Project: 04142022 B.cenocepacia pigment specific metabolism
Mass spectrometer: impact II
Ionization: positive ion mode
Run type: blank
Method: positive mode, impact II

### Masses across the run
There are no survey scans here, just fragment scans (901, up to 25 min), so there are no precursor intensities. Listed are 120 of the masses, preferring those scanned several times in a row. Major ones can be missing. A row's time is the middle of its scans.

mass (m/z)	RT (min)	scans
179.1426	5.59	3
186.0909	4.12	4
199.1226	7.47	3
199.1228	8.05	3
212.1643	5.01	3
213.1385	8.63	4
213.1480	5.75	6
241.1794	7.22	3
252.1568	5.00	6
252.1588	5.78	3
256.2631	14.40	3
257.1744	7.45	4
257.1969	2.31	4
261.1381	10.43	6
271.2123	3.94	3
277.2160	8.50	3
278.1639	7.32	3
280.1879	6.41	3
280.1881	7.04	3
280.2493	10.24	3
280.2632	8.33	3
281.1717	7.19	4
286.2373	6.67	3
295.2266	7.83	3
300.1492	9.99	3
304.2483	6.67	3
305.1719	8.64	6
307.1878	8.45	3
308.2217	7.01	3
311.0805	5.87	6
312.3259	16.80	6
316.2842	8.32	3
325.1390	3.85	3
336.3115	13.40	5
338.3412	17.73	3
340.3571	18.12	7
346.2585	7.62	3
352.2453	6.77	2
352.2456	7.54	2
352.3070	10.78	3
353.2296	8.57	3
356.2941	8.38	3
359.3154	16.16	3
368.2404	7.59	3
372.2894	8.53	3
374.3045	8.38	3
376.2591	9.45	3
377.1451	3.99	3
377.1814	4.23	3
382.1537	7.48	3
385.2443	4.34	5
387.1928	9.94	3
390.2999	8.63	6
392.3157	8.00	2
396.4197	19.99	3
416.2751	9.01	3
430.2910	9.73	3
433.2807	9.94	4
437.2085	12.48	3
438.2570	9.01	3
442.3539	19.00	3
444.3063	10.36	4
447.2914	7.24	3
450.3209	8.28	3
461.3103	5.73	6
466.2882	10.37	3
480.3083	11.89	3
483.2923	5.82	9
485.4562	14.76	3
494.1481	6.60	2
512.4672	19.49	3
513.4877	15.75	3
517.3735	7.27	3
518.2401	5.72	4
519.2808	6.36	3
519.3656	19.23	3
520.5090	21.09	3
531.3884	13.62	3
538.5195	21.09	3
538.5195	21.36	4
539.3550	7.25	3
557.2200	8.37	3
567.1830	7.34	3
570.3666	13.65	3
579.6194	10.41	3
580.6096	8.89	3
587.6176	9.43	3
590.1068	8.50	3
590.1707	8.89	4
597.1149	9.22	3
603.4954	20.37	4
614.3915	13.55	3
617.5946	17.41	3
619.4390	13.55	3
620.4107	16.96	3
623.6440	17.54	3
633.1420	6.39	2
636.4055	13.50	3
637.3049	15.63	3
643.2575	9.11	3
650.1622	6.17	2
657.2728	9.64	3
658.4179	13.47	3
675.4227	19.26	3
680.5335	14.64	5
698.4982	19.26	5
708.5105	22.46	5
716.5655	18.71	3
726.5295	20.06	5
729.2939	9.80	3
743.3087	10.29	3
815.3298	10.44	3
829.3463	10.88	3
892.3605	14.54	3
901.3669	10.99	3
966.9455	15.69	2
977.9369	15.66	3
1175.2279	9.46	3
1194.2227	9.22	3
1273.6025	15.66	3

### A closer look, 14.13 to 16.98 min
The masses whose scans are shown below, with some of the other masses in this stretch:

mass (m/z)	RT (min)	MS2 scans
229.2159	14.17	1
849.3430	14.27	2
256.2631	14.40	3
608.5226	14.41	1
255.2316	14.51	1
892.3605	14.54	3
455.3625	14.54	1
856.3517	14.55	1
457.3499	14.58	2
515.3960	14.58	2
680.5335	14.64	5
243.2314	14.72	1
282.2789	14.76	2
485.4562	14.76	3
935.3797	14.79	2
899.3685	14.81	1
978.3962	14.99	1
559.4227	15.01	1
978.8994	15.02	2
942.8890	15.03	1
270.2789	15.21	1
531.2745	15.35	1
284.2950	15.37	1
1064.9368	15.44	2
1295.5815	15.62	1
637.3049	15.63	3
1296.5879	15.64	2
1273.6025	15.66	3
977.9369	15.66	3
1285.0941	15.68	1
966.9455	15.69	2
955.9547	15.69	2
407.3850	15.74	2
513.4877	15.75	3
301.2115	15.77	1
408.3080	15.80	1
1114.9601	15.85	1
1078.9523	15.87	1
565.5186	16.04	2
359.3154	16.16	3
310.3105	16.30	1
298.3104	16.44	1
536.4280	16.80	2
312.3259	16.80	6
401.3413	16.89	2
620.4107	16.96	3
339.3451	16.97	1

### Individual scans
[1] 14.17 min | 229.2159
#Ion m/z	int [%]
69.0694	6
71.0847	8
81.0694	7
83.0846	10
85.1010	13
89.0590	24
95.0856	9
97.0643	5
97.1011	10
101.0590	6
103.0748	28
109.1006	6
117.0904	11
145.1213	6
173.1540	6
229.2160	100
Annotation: Composition C14H29O2+; not identified further. Estimated probability 1.00.
Peaks:
69.0694 = C5H9+ (loss of C9H20O2)
71.0847 = C5H11+ (loss of C9H18O2)
81.0694 = C6H9+
83.0846 = C6H11+ (loss of C8H18O2)
85.1010 = C6H13+ (loss of C8H16O2)
95.0856 = C7H11+
97.0643 = C6H9O+
97.1011 = C7H13+ (loss of C7H16O2)
101.0590 = C5H9O2+ (loss of C9H20)
103.0748 = C5H11O2+ (loss of C9H18)
109.1006 = C8H13+
117.0904 = C6H13O2+ (loss of C8H16)
145.1213 = C8H17O2+ (loss of C6H12)
173.1540 = C10H21O2+ (loss of C4H8)
229.2160 = C14H29O2+ precursor

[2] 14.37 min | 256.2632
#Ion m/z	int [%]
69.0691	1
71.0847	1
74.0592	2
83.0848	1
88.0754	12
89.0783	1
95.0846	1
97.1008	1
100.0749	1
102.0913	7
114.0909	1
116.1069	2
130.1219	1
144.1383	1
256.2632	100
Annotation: [M+H]+ of C16H33NO; probably Palmitamide, CCCCCCCCCCCCCCCC(N)=O or a near isomer. Estimated probability 0.77.
Peaks:
69.0691 = C5H9+ (loss of C11H25NO)
71.0847 = C5H11+ (loss of C11H23NO)
74.0592 = C3H8NO+ (loss of C13H26)
83.0848 = C6H11+ (loss of C10H23NO)
88.0754 = C4H10NO+ (loss of C12H24)
95.0846 = C7H11+
97.1008 = C7H13+ (loss of C9H21NO)
100.0749 = C5H10NO+ (loss of C11H24)
102.0913 = C5H12NO+ (loss of C11H22)
114.0909 = C6H12NO+ (loss of C10H22)
116.1069 = C6H14NO+ (loss of C10H20)
130.1219 = C7H16NO+ (loss of C9H18)
144.1383 = C8H18NO+ (loss of C8H16)
256.2632 = C16H34NO+ precursor

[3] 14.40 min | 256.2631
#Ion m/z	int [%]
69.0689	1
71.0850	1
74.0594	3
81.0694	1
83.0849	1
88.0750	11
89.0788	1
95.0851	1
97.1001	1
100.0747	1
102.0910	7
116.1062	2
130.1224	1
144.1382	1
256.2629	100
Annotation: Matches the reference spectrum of Palmitamide. Formula C16H33NO, ion [M+H]+, structure CCCCCCCCCCCCCCCC(N)=O. Shorthand FA 16:0 amide. Chain isomers are possible.
Peaks:
69.0689 = C5H9+ (loss of C11H25NO)
71.0850 = C5H11+ (loss of C11H23NO)
74.0594 = C3H8NO+ (loss of C13H26)
81.0694 = C6H9+
83.0849 = C6H11+ (loss of C10H23NO)
88.0750 = C4H10NO+ (loss of C12H24)
97.1001 = C7H13+ (loss of C9H21NO)
100.0747 = C5H10NO+ (loss of C11H24)
102.0910 = C5H12NO+ (loss of C11H22)
116.1062 = C6H14NO+ (loss of C10H20)
130.1224 = C7H16NO+ (loss of C9H18)
144.1382 = C8H18NO+ (loss of C8H16)
256.2629 = C16H34NO+ precursor

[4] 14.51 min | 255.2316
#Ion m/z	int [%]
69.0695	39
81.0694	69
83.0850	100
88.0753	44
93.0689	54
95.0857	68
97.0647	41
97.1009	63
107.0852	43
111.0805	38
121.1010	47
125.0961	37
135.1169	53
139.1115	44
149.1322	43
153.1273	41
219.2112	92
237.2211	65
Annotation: Composition C16H31O2+; not identified further. Estimated probability 1.00.
Peaks:
69.0695 = C5H9+ (loss of C11H22O2)
81.0694 = C6H9+ (loss of C10H22O2)
83.0850 = C6H11+ (loss of C10H20O2)
93.0689 = C7H9+
95.0857 = C7H11+ (loss of C9H20O2)
97.0647 = C6H9O+ (loss of C10H22O)
97.1009 = C7H13+ (loss of C9H18O2)
107.0852 = C8H11+
111.0805 = C7H11O+ (loss of C9H20O)
121.1010 = C9H13+
125.0961 = C8H13O+ (loss of C8H18O)
135.1169 = C10H15+
139.1115 = C9H15O+ (loss of C7H16O)
153.1273 = C10H17O+ (loss of C6H14O)
237.2211 = C16H29O+ (loss of H2O)

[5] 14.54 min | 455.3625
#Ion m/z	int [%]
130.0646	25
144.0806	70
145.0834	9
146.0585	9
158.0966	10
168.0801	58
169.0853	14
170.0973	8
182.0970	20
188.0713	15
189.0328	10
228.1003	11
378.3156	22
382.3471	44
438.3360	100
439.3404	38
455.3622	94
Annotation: C29H47N2O2+; most likely C29H46N2O2 as [M+H]+. No structure assigned. Estimated probability 0.95.
Peaks:
130.0646 = C9H8N+
144.0806 = C10H10N+
158.0966 = C11H12N+
168.0801 = C12H10N+
182.0970 = C13H12N+
378.3156 = C27H40N+ (loss of C2H7NO2)
382.3471 = C27H44N+ (loss of C2H3NO2)
438.3360 = C29H44NO2+ (loss of NH3)
455.3622 = C29H47N2O2+ precursor
Structure candidates for C29H46N2O2 [M+H]+, most likely first:
CCCCCCCCCCCCCCCCCC1NC(C(=O)O)Cc2c1[nH]c1ccccc21 (in silico), p=0.20
not listed, p=0.80

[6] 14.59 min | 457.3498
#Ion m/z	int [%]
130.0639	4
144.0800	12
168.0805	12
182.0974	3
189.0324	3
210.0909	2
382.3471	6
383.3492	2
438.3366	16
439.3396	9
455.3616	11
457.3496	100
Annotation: Mass differences fit H2O to 439.3396. Fragments with one fitting formula: 144.0800 C10H10N+.

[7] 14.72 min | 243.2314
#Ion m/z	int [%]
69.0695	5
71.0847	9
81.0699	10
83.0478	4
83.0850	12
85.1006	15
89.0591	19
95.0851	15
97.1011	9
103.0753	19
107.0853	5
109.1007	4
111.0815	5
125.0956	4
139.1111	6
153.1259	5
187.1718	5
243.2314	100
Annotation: Tentatively the lipid FA 15:0 (C15H30O2, [M+H]+). Estimated probability 0.64.
Peaks:
69.0695 = C5H9+ (loss of C10H22O2)
71.0847 = C5H11+ (loss of C10H20O2)
81.0699 = C6H9+
83.0850 = C6H11+ (loss of C9H20O2)
85.1006 = C6H13+ (loss of C9H18O2)
95.0851 = C7H11+
97.1011 = C7H13+ (loss of C8H18O2)
103.0753 = C5H11O2+ (loss of C10H20)
107.0853 = C8H11+
109.1007 = C8H13+
125.0956 = C8H13O+
243.2314 = C15H31O2+ precursor

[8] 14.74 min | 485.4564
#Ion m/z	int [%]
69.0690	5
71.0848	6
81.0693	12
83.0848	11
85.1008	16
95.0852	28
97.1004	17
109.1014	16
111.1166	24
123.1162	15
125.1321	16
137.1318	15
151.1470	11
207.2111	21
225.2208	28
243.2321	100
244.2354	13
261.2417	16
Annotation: Comes out with scan 7, and together they fit one molecule, C15H30O2, as [M+H]+ there and [2M+H]+ here. The ion is then C30H61O4+.
Peaks:
69.0690 = C5H9+
71.0848 = C5H11+
81.0693 = C6H9+
83.0848 = C6H11+
85.1008 = C6H13+
95.0852 = C7H11+
97.1004 = C7H13+
109.1014 = C8H13+
111.1166 = C8H15+
123.1162 = C9H15+
125.1321 = C9H17+
137.1318 = C10H17+
151.1470 = C11H19+
207.2111 = C15H27+
225.2208 = C15H29O+
243.2321 = C15H31O2+
261.2417 = C15H33O3+

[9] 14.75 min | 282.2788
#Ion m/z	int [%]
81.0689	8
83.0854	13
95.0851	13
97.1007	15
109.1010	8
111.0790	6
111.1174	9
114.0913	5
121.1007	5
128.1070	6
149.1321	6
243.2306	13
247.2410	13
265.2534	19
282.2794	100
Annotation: Composition C18H36NO+; not identified further. Estimated probability 1.00.
Peaks:
81.0689 = C6H9+
83.0854 = C6H11+ (loss of C12H25NO)
95.0851 = C7H11+ (loss of C11H25NO)
97.1007 = C7H13+ (loss of C11H23NO)
109.1010 = C8H13+ (loss of C10H23NO)
111.1174 = C8H15+ (loss of C10H21NO)
114.0913 = C6H12NO+ (loss of C12H24)
121.1007 = C9H13+
128.1070 = C7H14NO+ (loss of C11H22)
149.1321 = C11H17+
247.2410 = C18H31+ (loss of H2O + NH3)
282.2794 = C18H36NO+ precursor

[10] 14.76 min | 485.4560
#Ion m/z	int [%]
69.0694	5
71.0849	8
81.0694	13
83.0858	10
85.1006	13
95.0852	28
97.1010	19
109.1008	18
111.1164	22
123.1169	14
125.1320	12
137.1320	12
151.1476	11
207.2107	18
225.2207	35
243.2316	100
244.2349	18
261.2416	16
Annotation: Appears at about the same time as scan 7, and together they fit one molecule, C15H30O2, as [M+H]+ there and [2M+H]+ here. That would make the ion C30H61O4+.
Peaks:
69.0694 = C5H9+
71.0849 = C5H11+
81.0694 = C6H9+
83.0858 = C6H11+
85.1006 = C6H13+
95.0852 = C7H11+
97.1010 = C7H13+
109.1008 = C8H13+
111.1164 = C8H15+
123.1169 = C9H15+
125.1320 = C9H17+
137.1320 = C10H17+
151.1476 = C11H19+
207.2107 = C15H27+
225.2207 = C15H29O+
243.2316 = C15H31O2+
261.2416 = C15H33O3+

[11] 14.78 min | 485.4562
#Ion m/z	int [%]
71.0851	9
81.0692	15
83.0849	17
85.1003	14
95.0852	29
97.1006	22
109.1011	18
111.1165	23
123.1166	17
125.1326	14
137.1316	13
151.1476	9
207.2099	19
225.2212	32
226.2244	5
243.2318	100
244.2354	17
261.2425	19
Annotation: Appears at about the same time as scan 7, and together they fit one molecule, C15H30O2, as [M+H]+ there and [2M+H]+ here. That would make the ion C30H61O4+.
Peaks:
71.0851 = C5H11+
81.0692 = C6H9+
83.0849 = C6H11+
85.1003 = C6H13+
95.0852 = C7H11+
97.1006 = C7H13+
109.1011 = C8H13+
111.1165 = C8H15+
123.1166 = C9H15+
125.1326 = C9H17+
137.1316 = C10H17+
151.1476 = C11H19+
207.2099 = C15H27+
225.2212 = C15H29O+
243.2318 = C15H31O2+
261.2425 = C15H33O3+

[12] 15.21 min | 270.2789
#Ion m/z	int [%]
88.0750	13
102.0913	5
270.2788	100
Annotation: C17H36NO+; most likely C17H35NO as [M+H]+. No structure assigned. Estimated probability 0.90.
Peaks:
88.0750 = C4H10NO+ (loss of C13H26)
102.0913 = C5H12NO+ (loss of C12H24)
270.2788 = C17H36NO+ precursor
Structure candidates for C17H35NO [M+H]+, most likely first:
Capsi-amide, CC(=O)NCCCCCCCCCCCCC(C)C, p=0.16
4-(10-methyldodecyl)morpholine, CCC(C)CCCCCCCCCN1CCOCC1, p=0.04
N-pentadecylacetamide, CCCCCCCCCCCCCCCNC(C)=O, p=0.03
not listed, p=0.77

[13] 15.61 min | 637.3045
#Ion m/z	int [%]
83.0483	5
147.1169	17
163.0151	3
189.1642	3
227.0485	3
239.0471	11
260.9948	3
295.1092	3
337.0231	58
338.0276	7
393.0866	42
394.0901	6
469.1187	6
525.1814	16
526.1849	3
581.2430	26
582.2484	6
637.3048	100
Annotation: Best ion formula, uncertain: C33H51O8P2+. Estimated probability 0.58.
Peaks:
83.0483 = C5H7O+
147.1169 = C11H15+
163.0151 = C5H8O4P+
189.1642 = C14H21+
239.0471 = C11H12O4P+
295.1092 = C15H20O4P+
337.0231 = C11H15O8P2+
393.0866 = C15H23O8P2+
581.2430 = C29H43O8P2+ (loss of C4H8)
637.3048 = C33H51O8P2+ precursor
Structure candidates for C33H50O8P2 [M+H]+, most likely first:
CC(C)(C)c1ccc(OP2(=O)OCC3(CO2)COP(=O)(Oc2ccc(C(C)(C)C)cc2C(C)(C)C)OC3)c(C(C)(C)C)c1, p=0.47
not listed, p=0.53

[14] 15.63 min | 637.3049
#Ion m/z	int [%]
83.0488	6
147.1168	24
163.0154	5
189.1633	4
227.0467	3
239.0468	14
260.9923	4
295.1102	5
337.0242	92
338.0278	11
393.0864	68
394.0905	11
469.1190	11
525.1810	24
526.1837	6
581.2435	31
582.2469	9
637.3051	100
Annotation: Best ion formula, uncertain: C33H51O8P2+. Estimated probability 0.58.
Peaks:
83.0488 = C5H7O+
147.1168 = C11H15+
163.0154 = C5H8O4P+
239.0468 = C11H12O4P+
295.1102 = C22H15O+
337.0242 = C18H10O5P+
393.0864 = C15H23O8P2+
581.2435 = C29H43O8P2+ (loss of C4H8)
637.3051 = C33H51O8P2+ precursor
Structure candidates for C33H50O8P2 [M+H]+, most likely first:
CC(C)(C)c1ccc(OP2(=O)OCC3(CO2)COP(=O)(Oc2ccc(C(C)(C)C)cc2C(C)(C)C)OC3)c(C(C)(C)C)c1, p=0.47
not listed, p=0.53

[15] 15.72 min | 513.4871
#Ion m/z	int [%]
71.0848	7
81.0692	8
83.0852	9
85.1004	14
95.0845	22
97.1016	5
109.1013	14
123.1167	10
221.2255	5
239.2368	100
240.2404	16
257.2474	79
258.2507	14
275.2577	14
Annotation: Composition C32H65O4+; not identified further. Estimated probability 1.00. Class: Fatty Acyls.
Peaks:
71.0848 = C5H11+
81.0692 = C6H9+
83.0852 = C6H11+
85.1004 = C6H13+
95.0845 = C7H11+
97.1016 = C7H13+
109.1013 = C8H13+
123.1167 = C9H15+
221.2255 = C16H29+
239.2368 = C16H31O+
257.2474 = C16H33O2+
275.2577 = C16H35O3+

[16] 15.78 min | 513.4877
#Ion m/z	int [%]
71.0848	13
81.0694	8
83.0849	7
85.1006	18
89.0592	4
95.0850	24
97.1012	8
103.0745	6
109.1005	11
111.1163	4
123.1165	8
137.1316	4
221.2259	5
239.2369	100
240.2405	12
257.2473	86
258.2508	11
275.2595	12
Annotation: Composition C32H65O4+; not identified further. Estimated probability 1.00.
Peaks:
71.0848 = C5H11+
81.0694 = C6H9+
83.0849 = C6H11+
85.1006 = C6H13+
95.0850 = C7H11+
97.1012 = C7H13+
103.0745 = C5H11O2+
109.1005 = C8H13+
123.1165 = C9H15+
137.1316 = C10H17+
221.2259 = C16H29+
239.2369 = C16H31O+
257.2473 = C16H33O2+

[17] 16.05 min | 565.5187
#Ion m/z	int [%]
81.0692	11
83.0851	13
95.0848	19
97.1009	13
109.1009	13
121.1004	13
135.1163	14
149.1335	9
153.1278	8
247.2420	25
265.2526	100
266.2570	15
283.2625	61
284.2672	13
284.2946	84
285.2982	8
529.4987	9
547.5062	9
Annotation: Composition C36H69O4+; not identified further. Estimated probability 0.96.
Peaks:
81.0692 = C6H9+
83.0851 = C6H11+
95.0848 = C7H11+
97.1009 = C7H13+
109.1009 = C8H13+
121.1004 = C9H13+
135.1163 = C10H15+
153.1278 = C10H17O+
247.2420 = C18H31+
265.2526 = C18H33O+
283.2625 = C18H35O2+
547.5062 = C36H67O3+ (loss of H2O)

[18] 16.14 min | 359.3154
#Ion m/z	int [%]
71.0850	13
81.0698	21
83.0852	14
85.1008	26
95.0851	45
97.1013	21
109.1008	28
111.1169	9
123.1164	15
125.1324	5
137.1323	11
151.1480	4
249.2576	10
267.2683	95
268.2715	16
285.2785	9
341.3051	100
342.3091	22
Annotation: [M+H]+ of C21H42O4. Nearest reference: MG 18:0; the fit is partial. The spectrum gives chain length, not branching or attachment site.
Peaks:
71.0850 = C5H11+
81.0698 = C6H9+
83.0852 = C6H11+
85.1008 = C6H13+
95.0851 = C7H11+
97.1013 = C7H13+
109.1008 = C8H13+
111.1169 = C8H15+
123.1164 = C9H15+
125.1324 = C9H17+
137.1323 = C10H17+
151.1480 = C11H19+
249.2576 = C18H33+
267.2683 = C18H35O+ (loss of C3H8O3)
285.2785 = C18H37O2+ (loss of C3H6O2)
341.3051 = C21H41O3+ (loss of H2O)

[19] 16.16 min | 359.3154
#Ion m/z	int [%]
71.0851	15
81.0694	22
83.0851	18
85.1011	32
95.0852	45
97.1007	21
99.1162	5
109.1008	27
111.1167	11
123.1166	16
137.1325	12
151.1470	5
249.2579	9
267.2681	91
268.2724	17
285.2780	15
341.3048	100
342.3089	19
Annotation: C21H42O4, [M+H]+: MG 18:0 or an isomer (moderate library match).
Peaks:
71.0851 = C5H11+
81.0694 = C6H9+
83.0851 = C6H11+
85.1011 = C6H13+
95.0852 = C7H11+
97.1007 = C7H13+
99.1162 = C7H15+
109.1008 = C8H13+
111.1167 = C8H15+
123.1166 = C9H15+
137.1325 = C10H17+
151.1470 = C11H19+
249.2579 = C18H33+
267.2681 = C18H35O+ (loss of C3H8O3)
285.2780 = C18H37O2+ (loss of C3H6O2)
341.3048 = C21H41O3+ (loss of H2O)

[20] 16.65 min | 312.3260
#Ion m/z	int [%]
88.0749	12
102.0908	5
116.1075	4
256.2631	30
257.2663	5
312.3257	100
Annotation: C20H42NO+; most likely C20H41NO as [M+H]+. No structure assigned. Estimated probability 0.99.
Peaks:
88.0749 = C4H10NO+
102.0908 = C5H12NO+
116.1075 = C6H14NO+ (loss of C14H28)
256.2631 = C16H34NO+ (loss of C4H8)
312.3257 = C20H42NO+ precursor
Structure candidates for C20H41NO [M+H]+, most likely first:
Palmitamide, N-isobutyl-, CCCCCCCCCCCCCCCC(=O)NCC(C)C, p=0.09
N-butylhexadecanamide, CCCCCCCCCCCCCCCC(=O)NCCCC, p=0.08
not listed, p=0.83

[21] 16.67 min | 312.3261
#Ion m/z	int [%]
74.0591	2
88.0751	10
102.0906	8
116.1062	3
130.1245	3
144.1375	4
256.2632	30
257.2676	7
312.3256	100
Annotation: C20H42NO+; most likely C20H41NO as [M+H]+. No structure assigned. Estimated probability 0.97.
Peaks:
74.0591 = C3H8NO+
88.0751 = C4H10NO+
102.0906 = C5H12NO+
116.1062 = C6H14NO+ (loss of C14H28)
144.1375 = C8H18NO+ (loss of C12H24)
256.2632 = C16H34NO+ (loss of C4H8)
312.3256 = C20H42NO+ precursor
Structure candidates for C20H41NO [M+H]+, most likely first:
Palmitamide, N-isobutyl-, CCCCCCCCCCCCCCCC(=O)NCC(C)C, p=0.09
N-butylhexadecanamide, CCCCCCCCCCCCCCCC(=O)NCCCC, p=0.08
not listed, p=0.83

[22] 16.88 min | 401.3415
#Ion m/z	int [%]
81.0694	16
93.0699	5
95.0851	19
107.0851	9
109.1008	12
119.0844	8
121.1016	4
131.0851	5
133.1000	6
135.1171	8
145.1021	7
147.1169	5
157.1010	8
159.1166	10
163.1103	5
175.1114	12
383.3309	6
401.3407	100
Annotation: Tentatively 7-Oxocholesterol, CC(C)CCCC(C)C1CCC2C3C(=O)C=C4CC(O)CCC4(C)C3CCC12C (C27H44O2, [M+H]+). Estimated probability 0.59.
Peaks:
81.0694 = C6H9+
93.0699 = C7H9+
95.0851 = C7H11+
107.0851 = C8H11+
109.1008 = C8H13+
119.0844 = C9H11+
121.1016 = C9H13+
131.0851 = C10H11+
133.1000 = C10H13+
135.1171 = C10H15+
147.1169 = C11H15+
157.1010 = C12H13+
159.1166 = C12H15+
163.1103 = C11H15O+
175.1114 = C12H15O+
383.3309 = C27H43O+ (loss of H2O)
401.3407 = C27H45O2+ precursor
Structure candidates for C27H44O2 [M+H]+, most likely first:
7-Oxocholesterol, CC(C)CCCC(C)C1CCC2C3C(=O)C=C4CC(O)CCC4(C)C3CCC12C, p=0.59
not listed, p=0.41

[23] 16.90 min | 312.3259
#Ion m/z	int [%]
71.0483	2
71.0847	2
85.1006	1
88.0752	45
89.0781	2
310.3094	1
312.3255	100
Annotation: Composition C20H42NO+; not identified further. Estimated probability 1.00.
Peaks:
88.0752 = C4H10NO+
312.3255 = C20H42NO+ precursor

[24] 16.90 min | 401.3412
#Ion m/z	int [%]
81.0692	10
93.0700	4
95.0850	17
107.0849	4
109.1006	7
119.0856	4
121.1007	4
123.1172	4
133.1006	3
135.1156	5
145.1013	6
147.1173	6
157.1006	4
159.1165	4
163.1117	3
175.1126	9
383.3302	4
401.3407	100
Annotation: Tentatively 7-Oxocholesterol, CC(C)CCCC(C)C1CCC2C3C(=O)C=C4CC(O)CCC4(C)C3CCC12C (C27H44O2, [M+H]+). Estimated probability 0.60.
Peaks:
81.0692 = C6H9+
93.0700 = C7H9+
95.0850 = C7H11+
107.0849 = C8H11+
109.1006 = C8H13+
119.0856 = C9H11+
121.1007 = C9H13+
123.1172 = C9H15+
133.1006 = C10H13+
135.1156 = C10H15+
145.1013 = C11H13+
147.1173 = C11H15+
157.1006 = C12H13+
159.1165 = C12H15+
163.1117 = C11H15O+
383.3302 = C27H43O+ (loss of H2O)
401.3407 = C27H45O2+ precursor
Structure candidates for C27H44O2 [M+H]+, most likely first:
7-Oxocholesterol, CC(C)CCCC(C)C1CCC2C3C(=O)C=C4CC(O)CCC4(C)C3CCC12C, p=0.60
not listed, p=0.40

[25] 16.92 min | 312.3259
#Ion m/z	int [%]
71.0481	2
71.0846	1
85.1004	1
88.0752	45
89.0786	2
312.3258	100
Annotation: C20H42NO+; most likely C20H41NO as [M+H]+. No structure assigned. Estimated probability 0.99.
Peaks:
71.0481 = C4H7O+
88.0752 = C4H10NO+
312.3258 = C20H42NO+ precursor
Structure candidates for C20H41NO [M+H]+, most likely first:
N-hexadecylbutanamide, CCCCCCCCCCCCCCCCNC(=O)CCC, p=0.07
N-hexadecyl-2-methylpropanamide, CCCCCCCCCCCCCCCCNC(=O)C(C)C, p=0.04
not listed, p=0.89

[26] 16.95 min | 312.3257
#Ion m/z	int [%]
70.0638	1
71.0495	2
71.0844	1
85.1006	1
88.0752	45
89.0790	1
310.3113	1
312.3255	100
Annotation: Composition C20H42NO+; not identified further. Estimated probability 1.00.
Peaks:
88.0752 = C4H10NO+
312.3255 = C20H42NO+ precursor

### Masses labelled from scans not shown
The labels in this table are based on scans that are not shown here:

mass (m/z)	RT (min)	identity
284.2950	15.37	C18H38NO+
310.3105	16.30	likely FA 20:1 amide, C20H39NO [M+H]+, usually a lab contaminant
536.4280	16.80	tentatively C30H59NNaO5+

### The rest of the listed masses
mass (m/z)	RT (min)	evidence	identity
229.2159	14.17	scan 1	C14H29O2+
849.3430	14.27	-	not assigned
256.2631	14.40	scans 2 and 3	likely Palmitamide or an isomer, C16H33NO [M+H]+, usually a lab contaminant
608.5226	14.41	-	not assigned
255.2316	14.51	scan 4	C16H31O2+
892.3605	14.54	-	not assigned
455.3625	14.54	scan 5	probably C29H46N2O2 [M+H]+
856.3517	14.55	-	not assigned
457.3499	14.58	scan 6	not assigned
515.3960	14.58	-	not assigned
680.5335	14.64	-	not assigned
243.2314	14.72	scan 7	tentatively FA 15:0, C15H30O2 [M+H]+
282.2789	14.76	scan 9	C18H36NO+
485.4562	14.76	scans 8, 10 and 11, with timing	probably [2M+H]+ of the molecule that gives 243.2314 (tentatively FA 15:0)
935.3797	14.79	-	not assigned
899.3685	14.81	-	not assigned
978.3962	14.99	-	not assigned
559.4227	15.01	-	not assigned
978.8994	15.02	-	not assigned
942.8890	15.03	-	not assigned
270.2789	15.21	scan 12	probably C17H35NO [M+H]+
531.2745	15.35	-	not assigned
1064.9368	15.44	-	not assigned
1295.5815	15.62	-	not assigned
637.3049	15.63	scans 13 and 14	tentatively C33H51O8P2+
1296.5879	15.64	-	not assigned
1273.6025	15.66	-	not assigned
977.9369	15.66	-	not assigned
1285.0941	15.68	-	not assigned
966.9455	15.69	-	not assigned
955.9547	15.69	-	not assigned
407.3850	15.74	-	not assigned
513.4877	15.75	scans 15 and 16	C32H65O4+
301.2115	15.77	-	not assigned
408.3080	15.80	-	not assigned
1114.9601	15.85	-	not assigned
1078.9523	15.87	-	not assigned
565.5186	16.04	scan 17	C36H69O4+
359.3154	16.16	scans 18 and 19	tentatively MG 18:0 or an isomer, C21H42O4 [M+H]+
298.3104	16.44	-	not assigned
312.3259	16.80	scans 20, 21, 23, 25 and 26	probably C20H41NO [M+H]+
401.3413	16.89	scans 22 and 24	tentatively 7-Oxocholesterol, C27H44O2 [M+H]+
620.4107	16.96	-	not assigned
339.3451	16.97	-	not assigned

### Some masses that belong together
- At 14.72 min, 2 masses probably come from one molecule, tentatively FA 15:0 (C15H30O2): 243.2314 [M+H]+ and 485.4562 [2M+H]+.